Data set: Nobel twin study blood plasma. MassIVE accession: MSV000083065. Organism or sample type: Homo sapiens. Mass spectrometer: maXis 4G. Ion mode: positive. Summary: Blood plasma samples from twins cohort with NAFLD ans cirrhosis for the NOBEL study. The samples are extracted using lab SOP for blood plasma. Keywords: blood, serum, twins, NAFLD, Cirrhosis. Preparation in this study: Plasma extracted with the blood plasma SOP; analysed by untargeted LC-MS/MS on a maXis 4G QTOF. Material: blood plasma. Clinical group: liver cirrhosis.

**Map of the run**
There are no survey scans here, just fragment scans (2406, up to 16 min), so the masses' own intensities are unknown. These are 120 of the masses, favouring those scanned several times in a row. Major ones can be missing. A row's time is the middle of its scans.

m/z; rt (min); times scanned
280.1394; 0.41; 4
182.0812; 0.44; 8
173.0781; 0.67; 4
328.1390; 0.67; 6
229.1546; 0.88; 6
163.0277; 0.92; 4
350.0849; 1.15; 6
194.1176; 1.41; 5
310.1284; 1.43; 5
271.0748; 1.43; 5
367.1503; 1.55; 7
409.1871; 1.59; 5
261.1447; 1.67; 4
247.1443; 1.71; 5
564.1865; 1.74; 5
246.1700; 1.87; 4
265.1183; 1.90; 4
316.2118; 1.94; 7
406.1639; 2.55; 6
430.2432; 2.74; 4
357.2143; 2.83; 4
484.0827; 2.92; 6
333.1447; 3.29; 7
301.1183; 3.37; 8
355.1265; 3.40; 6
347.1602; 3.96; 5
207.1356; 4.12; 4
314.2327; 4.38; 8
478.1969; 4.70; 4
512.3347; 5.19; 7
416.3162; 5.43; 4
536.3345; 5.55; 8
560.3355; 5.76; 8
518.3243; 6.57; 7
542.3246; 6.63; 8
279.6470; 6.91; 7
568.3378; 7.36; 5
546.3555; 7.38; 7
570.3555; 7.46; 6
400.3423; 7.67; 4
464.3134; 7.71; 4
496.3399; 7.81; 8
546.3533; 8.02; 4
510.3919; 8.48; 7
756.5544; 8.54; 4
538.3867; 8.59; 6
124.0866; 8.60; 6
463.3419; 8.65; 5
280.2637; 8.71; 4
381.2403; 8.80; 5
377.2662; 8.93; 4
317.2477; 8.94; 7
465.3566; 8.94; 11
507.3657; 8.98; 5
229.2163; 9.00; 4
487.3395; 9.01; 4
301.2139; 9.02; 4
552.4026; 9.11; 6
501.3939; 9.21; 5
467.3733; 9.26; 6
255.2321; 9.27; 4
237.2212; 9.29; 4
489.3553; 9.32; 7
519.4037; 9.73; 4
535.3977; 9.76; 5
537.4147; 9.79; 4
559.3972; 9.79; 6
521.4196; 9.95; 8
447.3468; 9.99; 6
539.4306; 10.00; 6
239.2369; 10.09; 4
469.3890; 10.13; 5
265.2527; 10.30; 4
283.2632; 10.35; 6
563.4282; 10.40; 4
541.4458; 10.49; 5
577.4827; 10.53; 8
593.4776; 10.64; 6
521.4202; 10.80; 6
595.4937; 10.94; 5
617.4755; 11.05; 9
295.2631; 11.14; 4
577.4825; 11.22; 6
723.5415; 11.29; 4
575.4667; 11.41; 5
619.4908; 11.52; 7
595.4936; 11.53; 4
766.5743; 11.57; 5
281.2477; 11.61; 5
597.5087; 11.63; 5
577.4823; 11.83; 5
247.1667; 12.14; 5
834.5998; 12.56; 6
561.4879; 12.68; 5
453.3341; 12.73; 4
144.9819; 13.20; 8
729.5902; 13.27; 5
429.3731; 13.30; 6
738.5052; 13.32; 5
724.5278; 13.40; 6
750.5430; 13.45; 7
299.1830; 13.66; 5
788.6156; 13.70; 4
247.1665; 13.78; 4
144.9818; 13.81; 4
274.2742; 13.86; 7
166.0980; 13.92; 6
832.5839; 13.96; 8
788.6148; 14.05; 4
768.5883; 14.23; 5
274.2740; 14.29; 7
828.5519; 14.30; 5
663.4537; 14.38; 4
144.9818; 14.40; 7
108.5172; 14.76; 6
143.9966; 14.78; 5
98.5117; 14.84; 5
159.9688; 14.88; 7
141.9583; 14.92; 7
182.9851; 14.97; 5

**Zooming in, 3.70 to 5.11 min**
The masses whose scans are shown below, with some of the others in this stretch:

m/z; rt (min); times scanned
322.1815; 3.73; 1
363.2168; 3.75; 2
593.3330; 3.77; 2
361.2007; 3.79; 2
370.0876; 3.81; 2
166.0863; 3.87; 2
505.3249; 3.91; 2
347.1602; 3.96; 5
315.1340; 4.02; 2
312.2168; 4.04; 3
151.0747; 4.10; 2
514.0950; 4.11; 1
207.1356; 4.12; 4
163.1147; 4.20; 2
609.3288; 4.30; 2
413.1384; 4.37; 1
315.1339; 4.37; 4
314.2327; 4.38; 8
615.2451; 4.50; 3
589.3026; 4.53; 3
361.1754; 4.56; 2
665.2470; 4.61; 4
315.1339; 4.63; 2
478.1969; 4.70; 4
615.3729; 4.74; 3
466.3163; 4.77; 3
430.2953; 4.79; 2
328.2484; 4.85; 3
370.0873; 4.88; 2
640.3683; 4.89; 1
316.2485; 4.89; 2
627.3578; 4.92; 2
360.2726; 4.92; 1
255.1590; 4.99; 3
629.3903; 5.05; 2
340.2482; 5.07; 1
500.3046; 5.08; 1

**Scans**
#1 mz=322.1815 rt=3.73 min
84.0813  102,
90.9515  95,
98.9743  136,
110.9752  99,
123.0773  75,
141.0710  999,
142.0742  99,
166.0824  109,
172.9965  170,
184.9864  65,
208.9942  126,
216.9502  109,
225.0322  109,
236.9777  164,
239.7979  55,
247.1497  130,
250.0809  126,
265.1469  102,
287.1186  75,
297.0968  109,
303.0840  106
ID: Ion formula probably C21H24NO2+. This scan alone may not settle the call.

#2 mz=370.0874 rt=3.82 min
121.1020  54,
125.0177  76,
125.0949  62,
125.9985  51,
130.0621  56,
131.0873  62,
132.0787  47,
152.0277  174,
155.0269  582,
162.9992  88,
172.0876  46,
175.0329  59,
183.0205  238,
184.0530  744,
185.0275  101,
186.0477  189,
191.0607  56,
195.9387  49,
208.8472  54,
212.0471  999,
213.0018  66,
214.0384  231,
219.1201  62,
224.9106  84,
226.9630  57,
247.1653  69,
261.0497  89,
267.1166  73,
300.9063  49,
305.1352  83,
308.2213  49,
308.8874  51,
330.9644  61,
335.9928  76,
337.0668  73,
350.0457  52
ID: Ion formula probably C17H21ClNO4S+. Confidence 0.59.
Peak assignments: 125.0177: C4H10ClS+; 125.0949: C8H13O+; 152.0277: C8H8OS+•; 172.0876: C9H15ClN+; 175.0329: C8H12ClS+; 183.0205: C9H8ClO2+; 212.0471: C10H11ClNO2+; 214.0384: C10H11ClO3+•; 219.1201: C14H19S+; 261.0497: C15H14ClS+

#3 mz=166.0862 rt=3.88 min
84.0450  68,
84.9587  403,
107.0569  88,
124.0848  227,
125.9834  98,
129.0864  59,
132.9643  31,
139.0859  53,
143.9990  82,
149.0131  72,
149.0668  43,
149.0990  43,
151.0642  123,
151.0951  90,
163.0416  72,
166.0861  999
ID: Ion C9H12NO2+, likely [M+H]+ of C9H11NO2; structure open.

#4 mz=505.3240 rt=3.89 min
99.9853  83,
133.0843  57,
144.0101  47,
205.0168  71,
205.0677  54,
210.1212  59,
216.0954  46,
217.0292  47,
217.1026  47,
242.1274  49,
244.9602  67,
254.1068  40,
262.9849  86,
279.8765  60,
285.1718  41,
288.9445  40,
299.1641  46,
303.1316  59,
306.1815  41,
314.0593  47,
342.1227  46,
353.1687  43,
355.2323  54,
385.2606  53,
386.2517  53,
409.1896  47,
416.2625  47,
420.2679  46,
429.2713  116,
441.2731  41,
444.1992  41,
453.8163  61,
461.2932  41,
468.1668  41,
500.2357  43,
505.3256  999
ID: Tentatively dipyridamole, OCCN(CCO)c1nc(N2CCCCC2)c2nc(N(CCO)CCO)nc(N3CCCCC3)c2n1 (C24H40N8O4, [M+H]+).

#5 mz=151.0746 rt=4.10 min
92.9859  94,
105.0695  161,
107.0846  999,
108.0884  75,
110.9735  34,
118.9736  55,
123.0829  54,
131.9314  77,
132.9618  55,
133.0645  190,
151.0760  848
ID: Ion C9H11O2+, likely [M+H]+ of C9H10O2; structure open. Confidence 0.93. Class: Benzene and substituted derivatives.
Peak assignments: 105.0695: C8H9+; 107.0846: C8H11+; 133.0645: C9H9O+; 151.0760: C9H11O2+ precursor
Chance of each structure for C9H10O2 [M+H]+: 0.11 3,4-Dimethylbenzoic acid, Cc1ccc(C(=O)O)cc1C; 0.09 Hydrocinnamic acid, O=C(O)CCc1ccccc1; 0.08 3,5-dimethylbenzoic acid, Cc1cc(C)cc(C(=O)O)c1; 0.07 2,3-dimethylbenzoic acid, Cc1cccc(C(=O)O)c1C; 0.05 2,4-dimethylbenzoic acid, Cc1ccc(C(=O)O)c(C)c1; 0.60 none of these

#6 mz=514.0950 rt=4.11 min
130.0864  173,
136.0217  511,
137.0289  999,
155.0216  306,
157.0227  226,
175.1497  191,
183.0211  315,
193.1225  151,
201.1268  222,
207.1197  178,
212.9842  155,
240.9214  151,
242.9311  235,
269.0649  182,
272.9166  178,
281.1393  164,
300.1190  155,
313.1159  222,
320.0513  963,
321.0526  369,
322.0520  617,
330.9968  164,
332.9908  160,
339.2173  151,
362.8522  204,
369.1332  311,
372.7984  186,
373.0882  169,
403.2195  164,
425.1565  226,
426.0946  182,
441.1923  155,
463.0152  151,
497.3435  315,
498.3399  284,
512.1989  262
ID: Ion formula probably C22H25ClNO9S+. This scan alone may not settle the call. Confidence 0.74.
Peak assignments: 130.0864: C6H12NO2+; 136.0217: C7H6NS+; 137.0289: C7H7NS+•; 155.0216: C6H5NO4+•; 183.0211: C9H8ClO2+; 193.1225: C12H17O2+; 201.1268: C14H17O+; 207.1197: C13H19S+; 212.9842: C8H5O5S+; 269.0649: C12H13O7+; 313.1159: C14H19NO7+•; 330.9968: C11H9NO9S+•; 369.1332: C21H21O6+; 373.0882: C20H20ClNO2S+•; 426.0946: C19H21ClNO8+

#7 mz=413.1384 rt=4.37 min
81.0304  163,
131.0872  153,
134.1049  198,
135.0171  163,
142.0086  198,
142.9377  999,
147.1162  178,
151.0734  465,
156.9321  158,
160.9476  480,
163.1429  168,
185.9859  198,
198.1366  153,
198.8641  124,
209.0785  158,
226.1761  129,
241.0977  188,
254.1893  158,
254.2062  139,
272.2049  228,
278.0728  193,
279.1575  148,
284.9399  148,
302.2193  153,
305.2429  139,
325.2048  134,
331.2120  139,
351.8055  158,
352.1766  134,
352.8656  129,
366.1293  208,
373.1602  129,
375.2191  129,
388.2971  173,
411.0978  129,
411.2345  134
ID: Low-mass fragments fit 163.1429 C7H19N2O2+, 147.1162 C11H15+. No formula scored well. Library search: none.

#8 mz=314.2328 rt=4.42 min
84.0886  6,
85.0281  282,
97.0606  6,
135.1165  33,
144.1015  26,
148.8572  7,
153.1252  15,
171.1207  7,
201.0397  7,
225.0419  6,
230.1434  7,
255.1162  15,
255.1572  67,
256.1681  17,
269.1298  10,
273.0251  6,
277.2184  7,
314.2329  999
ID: CAR 10:1, C17H31NO4, [M+H]+; acylcarnitine by its class-specific fragments. The chain is known only by its carbons and double bonds.
Peak assignments: 85.0281: C4H5O2+; 135.1165: C10H15+; 144.1015: C7H14NO2+; 255.1572: C14H23O4+; 314.2329: C17H32NO4+ precursor

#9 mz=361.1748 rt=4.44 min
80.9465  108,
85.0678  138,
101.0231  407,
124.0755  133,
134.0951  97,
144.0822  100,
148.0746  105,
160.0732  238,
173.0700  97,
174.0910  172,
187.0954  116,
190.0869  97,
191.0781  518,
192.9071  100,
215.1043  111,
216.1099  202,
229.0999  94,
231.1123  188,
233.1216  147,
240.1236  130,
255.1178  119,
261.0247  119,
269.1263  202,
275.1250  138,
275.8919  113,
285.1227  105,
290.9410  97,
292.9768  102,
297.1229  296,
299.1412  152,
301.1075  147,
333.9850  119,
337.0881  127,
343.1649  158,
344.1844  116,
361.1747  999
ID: Low-mass fragments fit 124.0755 C7H10NO+, 101.0231 C4H5O3+. Tentative formulas, best first: C19H25N2O5+, score 0.23. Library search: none.

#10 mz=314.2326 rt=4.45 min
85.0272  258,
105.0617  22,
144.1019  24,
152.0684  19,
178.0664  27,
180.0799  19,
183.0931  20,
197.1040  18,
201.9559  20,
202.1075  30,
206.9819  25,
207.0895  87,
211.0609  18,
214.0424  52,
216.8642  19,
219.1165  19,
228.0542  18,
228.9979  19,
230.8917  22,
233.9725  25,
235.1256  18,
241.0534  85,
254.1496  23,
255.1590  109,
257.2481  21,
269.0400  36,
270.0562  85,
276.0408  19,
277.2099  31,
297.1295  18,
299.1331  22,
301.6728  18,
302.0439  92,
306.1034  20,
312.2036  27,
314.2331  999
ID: [M+H]+ of CAR 10:1, C17H31NO4 (rule-based lipid annotation).
Peak assignments: 144.1019: C7H14NO2+; 202.1075: C9H16NO4+; 255.1590: C14H23O4+; 314.2331: C17H32NO4+ precursor

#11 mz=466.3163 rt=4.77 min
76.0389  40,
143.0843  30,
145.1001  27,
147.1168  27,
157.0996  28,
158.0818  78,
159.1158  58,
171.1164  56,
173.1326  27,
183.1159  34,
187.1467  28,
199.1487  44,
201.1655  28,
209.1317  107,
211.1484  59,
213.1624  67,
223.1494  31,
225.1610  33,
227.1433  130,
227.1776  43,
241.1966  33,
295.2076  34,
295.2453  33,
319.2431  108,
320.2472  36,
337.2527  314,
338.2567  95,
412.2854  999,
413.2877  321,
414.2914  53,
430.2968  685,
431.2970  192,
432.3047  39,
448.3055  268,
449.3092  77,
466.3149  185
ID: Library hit: glycocholic acid; C26H43NO6; [M+H]+; O=C(O)CNC(=O)CCC(C)C1CCC2C3C(O)CC4CC(O)CCC4(C)C3CC(O)C12C. (Lipids and lipid-like molecules > Steroids and steroid derivatives).
Peak assignments: 159.1158: C12H15+; 171.1164: C13H15+; 173.1326: C13H17+; 183.1159: C14H15+; 187.1467: C14H19+; 209.1317: C16H17+; 211.1484: C16H19+; 213.1624: C16H21+; 227.1433: C16H19O+; 337.2527: C24H33O+; 412.2854: C26H38NO3+; 448.3055: C26H42NO5+; 466.3149: C26H44NO6+ precursor

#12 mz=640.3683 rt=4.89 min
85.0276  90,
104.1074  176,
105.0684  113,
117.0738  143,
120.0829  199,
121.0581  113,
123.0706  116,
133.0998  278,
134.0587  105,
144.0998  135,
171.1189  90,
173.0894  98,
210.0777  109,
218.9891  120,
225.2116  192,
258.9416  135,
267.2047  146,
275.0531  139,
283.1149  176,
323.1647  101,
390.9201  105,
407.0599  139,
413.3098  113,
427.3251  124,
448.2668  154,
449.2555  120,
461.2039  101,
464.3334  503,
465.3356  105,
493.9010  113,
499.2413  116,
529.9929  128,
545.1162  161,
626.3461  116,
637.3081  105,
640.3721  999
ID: Losses from the precursor: C6H8O6 to 464.3334. Low-mass fragments fit 104.1074 C5H14NO+, 85.0276 C4H5O2+. Often a marker: 104.1074 (choline); isomers are possible. No formula scored well. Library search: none.

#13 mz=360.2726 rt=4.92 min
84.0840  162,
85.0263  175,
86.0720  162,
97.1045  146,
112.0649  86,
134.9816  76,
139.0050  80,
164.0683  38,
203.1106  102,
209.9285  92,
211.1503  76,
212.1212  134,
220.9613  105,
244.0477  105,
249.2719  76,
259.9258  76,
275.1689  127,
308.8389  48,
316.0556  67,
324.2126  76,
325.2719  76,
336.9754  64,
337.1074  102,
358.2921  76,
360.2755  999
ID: Ion formula probably C19H38NO5+. This scan alone may not settle the call.

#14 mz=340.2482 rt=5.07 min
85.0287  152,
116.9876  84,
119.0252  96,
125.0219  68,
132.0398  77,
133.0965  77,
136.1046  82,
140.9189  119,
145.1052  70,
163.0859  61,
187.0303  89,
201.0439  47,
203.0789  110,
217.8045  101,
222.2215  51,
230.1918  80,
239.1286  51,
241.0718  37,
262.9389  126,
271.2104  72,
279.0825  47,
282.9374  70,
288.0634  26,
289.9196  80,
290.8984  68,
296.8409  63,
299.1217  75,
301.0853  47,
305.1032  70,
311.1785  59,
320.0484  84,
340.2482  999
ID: Ion formula probably C19H34NO4+.

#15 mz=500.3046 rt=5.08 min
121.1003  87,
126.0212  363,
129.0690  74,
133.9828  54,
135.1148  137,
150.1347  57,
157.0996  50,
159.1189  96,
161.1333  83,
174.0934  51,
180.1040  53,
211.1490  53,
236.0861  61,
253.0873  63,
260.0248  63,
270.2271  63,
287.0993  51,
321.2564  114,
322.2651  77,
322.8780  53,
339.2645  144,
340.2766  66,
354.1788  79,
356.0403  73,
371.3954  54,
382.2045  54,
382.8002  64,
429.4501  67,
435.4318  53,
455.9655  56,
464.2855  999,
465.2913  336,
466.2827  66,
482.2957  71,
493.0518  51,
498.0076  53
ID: Composition C26H46NO6S+; not identified further.

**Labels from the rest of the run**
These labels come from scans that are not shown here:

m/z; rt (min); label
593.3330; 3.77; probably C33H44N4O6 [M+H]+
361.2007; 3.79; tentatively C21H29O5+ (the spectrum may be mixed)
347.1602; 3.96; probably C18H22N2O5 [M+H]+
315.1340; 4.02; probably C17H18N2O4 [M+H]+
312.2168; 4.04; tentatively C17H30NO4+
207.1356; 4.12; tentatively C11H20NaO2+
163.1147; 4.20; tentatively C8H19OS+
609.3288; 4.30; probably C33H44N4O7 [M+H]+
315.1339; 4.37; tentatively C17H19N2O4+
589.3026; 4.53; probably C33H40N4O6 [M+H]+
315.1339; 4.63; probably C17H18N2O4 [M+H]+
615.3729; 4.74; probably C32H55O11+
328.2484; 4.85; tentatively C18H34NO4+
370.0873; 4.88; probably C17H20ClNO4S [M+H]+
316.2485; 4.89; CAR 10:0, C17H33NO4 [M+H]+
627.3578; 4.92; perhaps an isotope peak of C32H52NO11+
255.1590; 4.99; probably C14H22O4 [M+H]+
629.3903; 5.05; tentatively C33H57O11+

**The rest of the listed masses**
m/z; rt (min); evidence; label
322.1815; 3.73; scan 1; tentatively C21H24NO2+
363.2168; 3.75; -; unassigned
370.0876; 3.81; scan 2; tentatively C17H21ClNO4S+
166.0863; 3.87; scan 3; probably C9H11NO2 [M+H]+
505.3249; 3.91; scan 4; tentatively dipyridamole, C24H40N8O4 [M+H]+
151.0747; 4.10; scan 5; probably C9H10O2 [M+H]+
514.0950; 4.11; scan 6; tentatively C22H25ClNO9S+
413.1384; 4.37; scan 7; unassigned
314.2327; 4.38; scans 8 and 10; CAR 10:1, C17H31NO4 [M+H]+
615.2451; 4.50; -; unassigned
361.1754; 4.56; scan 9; unassigned
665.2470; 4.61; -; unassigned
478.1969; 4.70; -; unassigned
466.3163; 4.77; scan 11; putatively glycocholic acid, C26H43NO6 [M+H]+
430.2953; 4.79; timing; probably [M+H-2H2O]+ of the molecule that gives 466.3163 (putatively glycocholic acid)
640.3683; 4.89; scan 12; unassigned
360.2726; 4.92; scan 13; tentatively C19H38NO5+
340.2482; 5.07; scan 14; tentatively C19H34NO4+
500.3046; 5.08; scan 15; probably C26H46NO6S+

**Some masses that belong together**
- At 4.77 min, 2 masses probably come from one molecule, putatively glycocholic acid (C26H43NO6): 466.3163 [M+H]+ and 430.2953 [M+H-2H2O]+.